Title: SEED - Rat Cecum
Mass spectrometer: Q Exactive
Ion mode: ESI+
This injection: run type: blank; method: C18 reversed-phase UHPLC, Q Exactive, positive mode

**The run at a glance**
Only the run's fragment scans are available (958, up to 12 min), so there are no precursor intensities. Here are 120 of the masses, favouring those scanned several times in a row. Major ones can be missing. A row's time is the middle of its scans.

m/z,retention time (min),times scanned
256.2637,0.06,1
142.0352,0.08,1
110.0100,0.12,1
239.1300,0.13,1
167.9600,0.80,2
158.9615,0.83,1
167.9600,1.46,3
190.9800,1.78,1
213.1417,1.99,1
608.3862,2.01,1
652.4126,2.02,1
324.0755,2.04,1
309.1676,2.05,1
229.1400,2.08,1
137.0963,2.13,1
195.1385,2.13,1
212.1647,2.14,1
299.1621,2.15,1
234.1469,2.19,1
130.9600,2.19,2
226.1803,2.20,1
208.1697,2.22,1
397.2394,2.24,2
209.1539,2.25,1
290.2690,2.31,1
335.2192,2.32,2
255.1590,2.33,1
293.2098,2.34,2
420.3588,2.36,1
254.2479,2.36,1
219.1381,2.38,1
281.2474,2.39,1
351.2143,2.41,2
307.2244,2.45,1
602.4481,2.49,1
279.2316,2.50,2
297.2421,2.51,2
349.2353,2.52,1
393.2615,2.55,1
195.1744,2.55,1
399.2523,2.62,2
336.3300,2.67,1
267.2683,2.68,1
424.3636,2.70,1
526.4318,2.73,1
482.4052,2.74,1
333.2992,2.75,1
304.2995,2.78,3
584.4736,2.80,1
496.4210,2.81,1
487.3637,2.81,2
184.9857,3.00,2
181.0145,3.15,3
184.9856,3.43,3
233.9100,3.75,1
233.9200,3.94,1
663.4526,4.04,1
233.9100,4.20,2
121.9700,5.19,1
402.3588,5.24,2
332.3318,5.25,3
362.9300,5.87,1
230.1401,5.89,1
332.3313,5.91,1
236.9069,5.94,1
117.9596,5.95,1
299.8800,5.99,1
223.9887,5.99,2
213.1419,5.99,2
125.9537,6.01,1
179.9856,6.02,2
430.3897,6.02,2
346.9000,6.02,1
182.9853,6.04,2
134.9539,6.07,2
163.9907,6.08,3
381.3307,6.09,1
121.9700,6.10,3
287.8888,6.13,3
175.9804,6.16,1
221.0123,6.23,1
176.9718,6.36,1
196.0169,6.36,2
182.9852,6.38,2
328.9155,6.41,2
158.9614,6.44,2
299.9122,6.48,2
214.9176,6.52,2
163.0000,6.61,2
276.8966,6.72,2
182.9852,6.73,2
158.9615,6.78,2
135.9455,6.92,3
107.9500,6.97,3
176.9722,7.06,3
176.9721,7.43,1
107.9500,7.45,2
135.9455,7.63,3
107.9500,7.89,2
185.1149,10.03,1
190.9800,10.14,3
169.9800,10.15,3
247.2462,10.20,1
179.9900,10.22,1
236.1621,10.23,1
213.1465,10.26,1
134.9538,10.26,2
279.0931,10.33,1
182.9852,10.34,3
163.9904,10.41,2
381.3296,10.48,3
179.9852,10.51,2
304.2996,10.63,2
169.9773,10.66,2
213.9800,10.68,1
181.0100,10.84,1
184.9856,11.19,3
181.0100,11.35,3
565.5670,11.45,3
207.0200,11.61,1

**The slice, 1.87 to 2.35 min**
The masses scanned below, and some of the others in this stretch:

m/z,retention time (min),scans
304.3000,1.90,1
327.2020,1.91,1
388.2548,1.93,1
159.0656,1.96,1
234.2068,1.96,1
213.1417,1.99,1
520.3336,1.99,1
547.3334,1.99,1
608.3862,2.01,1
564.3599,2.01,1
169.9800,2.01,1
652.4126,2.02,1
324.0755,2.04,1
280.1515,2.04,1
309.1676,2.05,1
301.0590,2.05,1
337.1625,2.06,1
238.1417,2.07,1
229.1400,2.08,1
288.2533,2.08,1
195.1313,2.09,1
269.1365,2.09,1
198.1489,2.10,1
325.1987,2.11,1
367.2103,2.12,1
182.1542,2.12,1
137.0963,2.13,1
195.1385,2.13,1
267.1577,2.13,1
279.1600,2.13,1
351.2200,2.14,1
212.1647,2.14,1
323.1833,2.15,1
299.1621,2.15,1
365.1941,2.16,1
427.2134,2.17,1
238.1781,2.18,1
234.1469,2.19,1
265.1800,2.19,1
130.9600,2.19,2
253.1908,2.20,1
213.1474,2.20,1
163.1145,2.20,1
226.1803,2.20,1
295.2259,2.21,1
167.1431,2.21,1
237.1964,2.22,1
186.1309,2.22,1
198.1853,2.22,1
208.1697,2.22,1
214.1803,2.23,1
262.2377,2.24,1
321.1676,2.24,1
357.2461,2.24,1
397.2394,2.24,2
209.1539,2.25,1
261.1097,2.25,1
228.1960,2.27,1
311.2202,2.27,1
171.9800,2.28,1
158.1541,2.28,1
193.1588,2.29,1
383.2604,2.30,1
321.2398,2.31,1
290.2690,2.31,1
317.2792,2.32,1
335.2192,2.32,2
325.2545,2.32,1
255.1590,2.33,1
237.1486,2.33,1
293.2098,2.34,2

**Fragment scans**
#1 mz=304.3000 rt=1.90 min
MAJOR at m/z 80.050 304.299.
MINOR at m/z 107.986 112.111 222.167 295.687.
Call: Composition C21H38N+; not identified further. Likely class: Pyridines and derivatives.
Peak assignments: 80.050 C5H6N+ | 112.111 C7H14N+ | 304.299 precursor

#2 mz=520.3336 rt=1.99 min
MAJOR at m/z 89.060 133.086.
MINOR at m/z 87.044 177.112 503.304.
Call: Putatively undecaethylene glycol (C22H46O12, [M+NH4]+): C(COCCO)OCCOCCOCCOCCOCCOCCOCCOCCOCCO No standard was run, so an isomer is possible. Compound class: Organic oxygen compounds / Organooxygen compounds.
Peak assignments: 87.044 C4H7O2+ | 89.060 C4H9O2+ | 133.086 C6H13O3+ | 177.112 C8H17O4+ | 503.304 C22H47O12+ (NH3 lost)

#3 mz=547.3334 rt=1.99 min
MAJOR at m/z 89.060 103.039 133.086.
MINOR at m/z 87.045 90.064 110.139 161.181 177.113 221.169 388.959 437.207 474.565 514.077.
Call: Tentatively dodecaethylene glycol, OCCOCCOCCOCCOCCOCCOCCOCCOCCOCCOCCOCCO (C24H50O13, [M+H]+). Another ion of the same compound would help confirm this.
Peak assignments: 87.045 C4H7O2+ | 89.060 C4H9O2+ | 103.039 C4H7O3+ | 133.086 C6H13O3+

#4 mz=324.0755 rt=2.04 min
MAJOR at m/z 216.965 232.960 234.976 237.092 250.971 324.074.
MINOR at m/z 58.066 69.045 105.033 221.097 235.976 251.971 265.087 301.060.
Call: No confident match or formula.

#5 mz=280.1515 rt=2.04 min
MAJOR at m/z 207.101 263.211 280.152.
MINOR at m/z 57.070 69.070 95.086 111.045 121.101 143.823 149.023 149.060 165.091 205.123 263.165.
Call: Unassigned.

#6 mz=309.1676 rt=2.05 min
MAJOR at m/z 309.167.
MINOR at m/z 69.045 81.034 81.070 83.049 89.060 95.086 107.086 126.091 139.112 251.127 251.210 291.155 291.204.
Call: Unknown.

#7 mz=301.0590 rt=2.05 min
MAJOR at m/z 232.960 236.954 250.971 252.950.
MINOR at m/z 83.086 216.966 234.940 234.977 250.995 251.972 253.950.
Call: Reads as inorganic or metal-containing ion.

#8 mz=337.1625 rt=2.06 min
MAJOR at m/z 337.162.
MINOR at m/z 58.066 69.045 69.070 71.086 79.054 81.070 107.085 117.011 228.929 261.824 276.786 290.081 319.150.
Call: Ion formula probably C16H26NaO6+.
Peak assignments: 69.070 C5H9+ | 71.086 C5H11+ | 79.054 C6H7+ | 81.070 C6H9+ | 107.085 C8H11+ | 319.150 C16H24NaO5+ (H2O lost) | 337.162 precursor

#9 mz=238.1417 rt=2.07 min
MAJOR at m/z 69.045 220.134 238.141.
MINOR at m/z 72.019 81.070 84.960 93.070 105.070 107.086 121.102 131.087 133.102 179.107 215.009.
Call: No confident match or formula.

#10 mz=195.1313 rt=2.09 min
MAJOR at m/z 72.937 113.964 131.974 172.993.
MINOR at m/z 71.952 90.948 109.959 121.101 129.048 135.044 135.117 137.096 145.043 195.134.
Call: Not annotated.

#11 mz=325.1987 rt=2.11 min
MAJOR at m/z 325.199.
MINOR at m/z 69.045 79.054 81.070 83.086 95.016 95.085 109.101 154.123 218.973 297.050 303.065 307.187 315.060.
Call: Unknown.

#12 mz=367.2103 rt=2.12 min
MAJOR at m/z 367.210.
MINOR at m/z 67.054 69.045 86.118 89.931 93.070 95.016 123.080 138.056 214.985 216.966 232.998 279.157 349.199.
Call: Neutral losses: H2O to 349.199.

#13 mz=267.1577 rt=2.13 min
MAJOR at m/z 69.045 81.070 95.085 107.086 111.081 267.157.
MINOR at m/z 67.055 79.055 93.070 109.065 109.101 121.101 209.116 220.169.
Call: Unassigned.

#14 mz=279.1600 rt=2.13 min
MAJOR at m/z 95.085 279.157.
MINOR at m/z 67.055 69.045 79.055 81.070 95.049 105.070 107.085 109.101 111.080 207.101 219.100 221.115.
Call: No annotation.

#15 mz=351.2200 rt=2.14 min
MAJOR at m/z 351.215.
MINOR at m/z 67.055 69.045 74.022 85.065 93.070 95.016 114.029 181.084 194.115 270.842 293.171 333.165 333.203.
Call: Unassigned.

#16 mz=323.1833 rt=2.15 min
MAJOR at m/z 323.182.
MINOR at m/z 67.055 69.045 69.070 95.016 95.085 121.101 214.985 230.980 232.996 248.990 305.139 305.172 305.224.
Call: Ion formula probably C16H28NaO5+.
Peak assignments: 67.055 C5H7+ | 69.070 C5H9+ | 95.085 C7H11+ | 121.101 C9H13+ | 305.172 C16H26NaO4+ (H2O lost) | 323.182 precursor

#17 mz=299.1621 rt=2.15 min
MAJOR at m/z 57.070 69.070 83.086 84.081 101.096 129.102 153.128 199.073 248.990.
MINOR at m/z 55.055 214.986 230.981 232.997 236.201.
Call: Unknown.

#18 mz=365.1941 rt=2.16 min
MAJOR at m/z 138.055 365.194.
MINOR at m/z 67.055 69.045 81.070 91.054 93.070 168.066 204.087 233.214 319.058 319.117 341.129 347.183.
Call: Ion formula probably C18H30NaO6+. This spectrum alone may not be enough to confirm it.

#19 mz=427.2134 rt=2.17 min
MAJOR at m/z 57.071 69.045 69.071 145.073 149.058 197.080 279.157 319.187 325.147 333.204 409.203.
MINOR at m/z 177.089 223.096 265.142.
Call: Neutral losses: H2O to 409.203.

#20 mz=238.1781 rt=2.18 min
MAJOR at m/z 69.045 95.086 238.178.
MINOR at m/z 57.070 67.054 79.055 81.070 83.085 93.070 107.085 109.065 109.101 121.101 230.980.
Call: Ion formula probably C12H25NNaO2+. Another ion of the same compound would help confirm this.
Peak assignments: 57.070 C4H9+ | 67.054 C5H7+ | 79.055 C6H7+ | 81.070 C6H9+ | 83.085 C6H11+ | 93.070 C7H9+ | 95.086 C7H11+ | 107.085 C8H11+ | 109.065 C7H9O+ | 109.101 C8H13+ | 121.101 C9H13+ | 238.178 precursor

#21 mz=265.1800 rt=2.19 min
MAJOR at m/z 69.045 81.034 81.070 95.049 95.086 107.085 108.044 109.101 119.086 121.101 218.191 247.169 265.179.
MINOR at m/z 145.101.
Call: Ion formula probably C16H25O3+.
Peak assignments: 81.034 C5H5O+ | 81.070 C6H9+ | 95.049 C6H7O+ | 95.086 C7H11+ | 107.085 C8H11+ | 109.101 C8H13+ | 119.086 C9H11+ | 121.101 C9H13+ | 145.101 C11H13+ | 247.169 C16H23O2+ (H2O lost) | 265.179 precursor

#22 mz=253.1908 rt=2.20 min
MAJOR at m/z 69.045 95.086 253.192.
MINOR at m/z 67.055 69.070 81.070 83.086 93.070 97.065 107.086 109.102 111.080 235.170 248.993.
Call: Ion formula probably C14H25N2O2+.
Possible structures for C14H24N2O2 [M+H]+ (probability): 0.11 11-imidazol-1-ylundecanoic acid, O=C(O)CCCCCCCCCCn1ccnc1 | 0.89 none of these
Peak assignments: 67.055 C5H7+ | 69.045 C3H5N2+ | 69.070 C5H9+ | 81.070 C6H9+ | 83.086 C6H11+ | 93.070 C7H9+ | 95.086 C7H11+ | 97.065 C6H9O+ | 107.086 C8H11+ | 109.102 C8H13+ | 111.080 C7H11O+ | 253.192 precursor

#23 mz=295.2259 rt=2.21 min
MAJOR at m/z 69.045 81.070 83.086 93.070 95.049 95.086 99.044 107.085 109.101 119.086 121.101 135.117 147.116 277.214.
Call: Composition C18H31O3+; not identified further.
Peak assignments: 81.070 C6H9+ | 83.086 C6H11+ | 93.070 C7H9+ | 95.049 C6H7O+ | 95.086 C7H11+ | 99.044 C5H7O2+ | 107.085 C8H11+ | 109.101 C8H13+ | 119.086 C9H11+ | 121.101 C9H13+ | 135.117 C10H15+ | 147.116 C11H15+

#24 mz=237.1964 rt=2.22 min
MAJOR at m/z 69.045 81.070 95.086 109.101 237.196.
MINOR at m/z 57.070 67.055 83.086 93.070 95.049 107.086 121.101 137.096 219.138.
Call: Ion formula probably C14H25N2O+. This spectrum alone may not be enough to confirm it.
Possible structures for C14H24N2O [M+H]+ (probability): 0.12 CCCCCCCCC(=O)CCn1ccnc1 (in silico) | 0.88 none of these
Peak assignments: 57.070 C4H9+ | 67.055 C5H7+ | 69.045 C3H5N2+ | 81.070 C6H9+ | 83.086 C6H11+ | 93.070 C7H9+ | 95.049 C6H7O+ | 95.086 C7H11+ | 107.086 C8H11+ | 109.101 C8H13+ | 121.101 C9H13+ | 137.096 C9H13O+ | 237.196 precursor

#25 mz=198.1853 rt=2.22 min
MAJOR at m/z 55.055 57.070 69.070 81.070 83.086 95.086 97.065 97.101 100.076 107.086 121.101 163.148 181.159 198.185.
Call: Composition C12H24NO+; not identified further. Likely class: Fatty Acyls.
Possible structures for C12H25NO2 [M+H-H2O]+ (probability): 0.07 3-hydroxydodecanamide, CCCCCCCCCC(O)CC(N)=O | 0.03 CCCCCCC(O)CCCCC(N)=O (in silico) | 0.90 none of these
Peak assignments: 55.055 C4H7+ | 57.070 C4H9+ | 69.070 C5H9+ | 81.070 C6H9+ | 83.086 C6H11+ | 95.086 C7H11+ | 97.065 C6H9O+ | 97.101 C7H13+ | 100.076 C5H10NO+ (C7H14 lost) | 107.086 C8H11+ | 121.101 C9H13+ | 163.148 C12H19+ (H2O + NH3 lost) | 181.159 C12H21O+ (NH3 lost) | 198.185 precursor

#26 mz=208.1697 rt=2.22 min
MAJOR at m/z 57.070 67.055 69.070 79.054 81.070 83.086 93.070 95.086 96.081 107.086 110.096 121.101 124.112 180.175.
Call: Composition C13H22NO+; not identified further.
Peak assignments: 57.070 C4H9+ | 67.055 C5H7+ | 69.070 C5H9+ | 79.054 C6H7+ | 81.070 C6H9+ | 83.086 C6H11+ | 93.070 C7H9+ | 95.086 C7H11+ | 96.081 C6H10N+ | 107.086 C8H11+ | 110.096 C7H12N+ (C6H10O lost) | 121.101 C9H13+ (C4H9NO lost) | 124.112 C8H14N+ (C5H8O lost) | 180.175 C12H22N+ (CO lost)

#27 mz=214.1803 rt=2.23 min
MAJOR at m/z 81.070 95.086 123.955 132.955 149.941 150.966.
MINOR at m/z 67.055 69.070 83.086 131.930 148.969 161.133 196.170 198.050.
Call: Composition C12H24NO2+; not identified further. Much of the strong signal is not assigned to this ion.

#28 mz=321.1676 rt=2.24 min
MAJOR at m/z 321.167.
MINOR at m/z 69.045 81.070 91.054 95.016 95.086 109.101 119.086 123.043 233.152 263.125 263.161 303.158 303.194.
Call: Ion formula probably C16H26NaO5+.
Peak assignments: 81.070 C6H9+ | 91.054 C7H7+ | 95.086 C7H11+ | 109.101 C8H13+ | 119.086 C9H11+ | 233.152 C13H22NaO2+ (C3H4O3 lost) | 263.125 C13H20NaO4+ (C3H6O lost) | 263.161 C14H24NaO3+ (C2H2O2 lost) | 321.167 precursor

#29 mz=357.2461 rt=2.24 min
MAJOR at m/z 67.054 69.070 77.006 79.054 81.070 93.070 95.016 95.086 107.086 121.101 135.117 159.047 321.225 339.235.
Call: Formula candidates: C20H37O3S+ 0.76. Under C20H37O3S+: assigned product ions: 339.235 C20H35O2S+, 321.225 C20H33OS+, 159.047 C7H11O2S+, 135.117 C10H15+, 121.101 C9H13+, 107.086 C8H11+, 95.086 C7H11+, 95.016 C2H7O2S+, 93.070 C7H9+, 81.070 C6H9+, 79.054 C6H7+, 77.006 C2H5OS+, 69.070 C5H9+, 67.054 C5H7+. Neutral losses: H2O to 339.235, 2 H2O to 321.225.

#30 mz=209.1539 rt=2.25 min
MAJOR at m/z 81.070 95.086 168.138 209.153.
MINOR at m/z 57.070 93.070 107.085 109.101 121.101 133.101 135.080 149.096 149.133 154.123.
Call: Composition C13H21O2+; not identified further.
Peak assignments: 57.070 C4H9+ | 81.070 C6H9+ | 93.070 C7H9+ | 95.086 C7H11+ | 107.085 C8H11+ | 109.101 C8H13+ | 121.101 C9H13+ (C4H8O2 lost) | 133.101 C10H13+ (C3H8O2 lost) | 135.080 C9H11O+ (C4H10O lost) | 149.096 C10H13O+ (C3H8O lost) | 149.133 C11H17+ (C2H4O2 lost) | 209.153 precursor

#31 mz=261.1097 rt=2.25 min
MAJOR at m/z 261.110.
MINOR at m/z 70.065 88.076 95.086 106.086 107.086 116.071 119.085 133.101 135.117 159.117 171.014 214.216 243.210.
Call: No confident match or formula.

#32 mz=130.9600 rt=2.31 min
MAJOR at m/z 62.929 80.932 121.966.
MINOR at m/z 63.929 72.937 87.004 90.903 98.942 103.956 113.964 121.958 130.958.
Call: Reads as inorganic or metal-containing ion.

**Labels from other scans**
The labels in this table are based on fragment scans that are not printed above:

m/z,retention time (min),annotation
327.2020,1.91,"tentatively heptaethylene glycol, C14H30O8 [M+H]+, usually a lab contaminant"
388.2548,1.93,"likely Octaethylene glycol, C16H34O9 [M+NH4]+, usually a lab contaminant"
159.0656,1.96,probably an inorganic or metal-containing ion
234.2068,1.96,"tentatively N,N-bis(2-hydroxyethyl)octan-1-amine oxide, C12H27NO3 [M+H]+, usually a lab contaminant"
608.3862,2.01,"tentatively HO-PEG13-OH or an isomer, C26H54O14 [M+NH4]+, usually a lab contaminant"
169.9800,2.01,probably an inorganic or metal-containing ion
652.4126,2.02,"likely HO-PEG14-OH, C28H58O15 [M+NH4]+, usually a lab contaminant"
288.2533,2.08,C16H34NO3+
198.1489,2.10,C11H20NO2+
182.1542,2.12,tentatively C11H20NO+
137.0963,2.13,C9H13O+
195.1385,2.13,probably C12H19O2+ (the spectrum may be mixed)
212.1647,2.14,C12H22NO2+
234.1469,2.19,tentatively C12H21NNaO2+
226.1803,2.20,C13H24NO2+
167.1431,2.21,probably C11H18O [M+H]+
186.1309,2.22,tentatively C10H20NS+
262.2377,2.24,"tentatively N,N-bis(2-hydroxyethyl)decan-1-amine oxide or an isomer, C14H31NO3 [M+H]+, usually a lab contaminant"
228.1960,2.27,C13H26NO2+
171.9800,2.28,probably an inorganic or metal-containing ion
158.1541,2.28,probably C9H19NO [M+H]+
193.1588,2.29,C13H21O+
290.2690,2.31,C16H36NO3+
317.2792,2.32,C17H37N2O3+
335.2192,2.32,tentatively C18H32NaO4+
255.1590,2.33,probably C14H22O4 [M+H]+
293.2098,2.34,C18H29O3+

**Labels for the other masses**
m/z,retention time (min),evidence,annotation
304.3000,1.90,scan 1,C21H38N+
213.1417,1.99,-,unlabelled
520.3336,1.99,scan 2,"putatively undecaethylene glycol, C22H46O12 [M+NH4]+, usually a lab contaminant"
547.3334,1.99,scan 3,"tentatively dodecaethylene glycol, C24H50O13 [M+H]+, usually a lab contaminant"
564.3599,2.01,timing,"probably [M+NH4]+ of the molecule that gives 547.3334 (tentatively dodecaethylene glycol), usually a lab contaminant"
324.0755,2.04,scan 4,unlabelled
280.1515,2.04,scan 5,unlabelled
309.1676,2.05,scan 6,unlabelled
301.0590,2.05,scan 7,probably an inorganic or metal-containing ion
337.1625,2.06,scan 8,tentatively C16H26NaO6+
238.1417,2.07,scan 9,unlabelled
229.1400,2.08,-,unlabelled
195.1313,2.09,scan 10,unlabelled
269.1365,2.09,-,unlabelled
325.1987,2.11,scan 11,unlabelled
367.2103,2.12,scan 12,unlabelled
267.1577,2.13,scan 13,unlabelled
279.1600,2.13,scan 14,unlabelled
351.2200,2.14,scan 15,unlabelled
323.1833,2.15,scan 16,tentatively C16H28NaO5+
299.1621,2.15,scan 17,unlabelled
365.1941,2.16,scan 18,tentatively C18H30NaO6+
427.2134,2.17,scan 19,unlabelled
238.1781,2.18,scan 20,tentatively C12H25NNaO2+
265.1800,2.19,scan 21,tentatively C16H25O3+
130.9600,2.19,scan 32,probably an inorganic or metal-containing ion
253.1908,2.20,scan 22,tentatively C14H25N2O2+
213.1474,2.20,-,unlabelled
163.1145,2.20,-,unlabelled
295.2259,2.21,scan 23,C18H31O3+
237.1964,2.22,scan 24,tentatively C14H25N2O+
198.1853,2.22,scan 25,C12H24NO+
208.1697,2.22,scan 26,C13H22NO+
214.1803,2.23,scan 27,probably C12H24NO2+ (the spectrum may be mixed)
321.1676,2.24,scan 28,tentatively C16H26NaO5+
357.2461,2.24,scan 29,unlabelled
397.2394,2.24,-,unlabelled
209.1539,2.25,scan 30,C13H21O2+
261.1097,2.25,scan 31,unlabelled
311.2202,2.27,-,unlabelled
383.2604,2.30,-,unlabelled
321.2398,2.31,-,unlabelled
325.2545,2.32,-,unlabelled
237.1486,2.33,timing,probably [M+H-H2O]+ of the molecule that gives 255.1590 (C14H22O4)

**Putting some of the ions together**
- At 1.99 min, 2 masses probably come from one molecule, tentatively dodecaethylene glycol (C24H50O13), usually a lab contaminant: 547.3334 [M+H]+ and 564.3599 [M+NH4]+.
- At 2.33 min, 2 masses probably come from one molecule, C14H22O4: 255.1590 [M+H]+ and 237.1486 [M+H-H2O]+.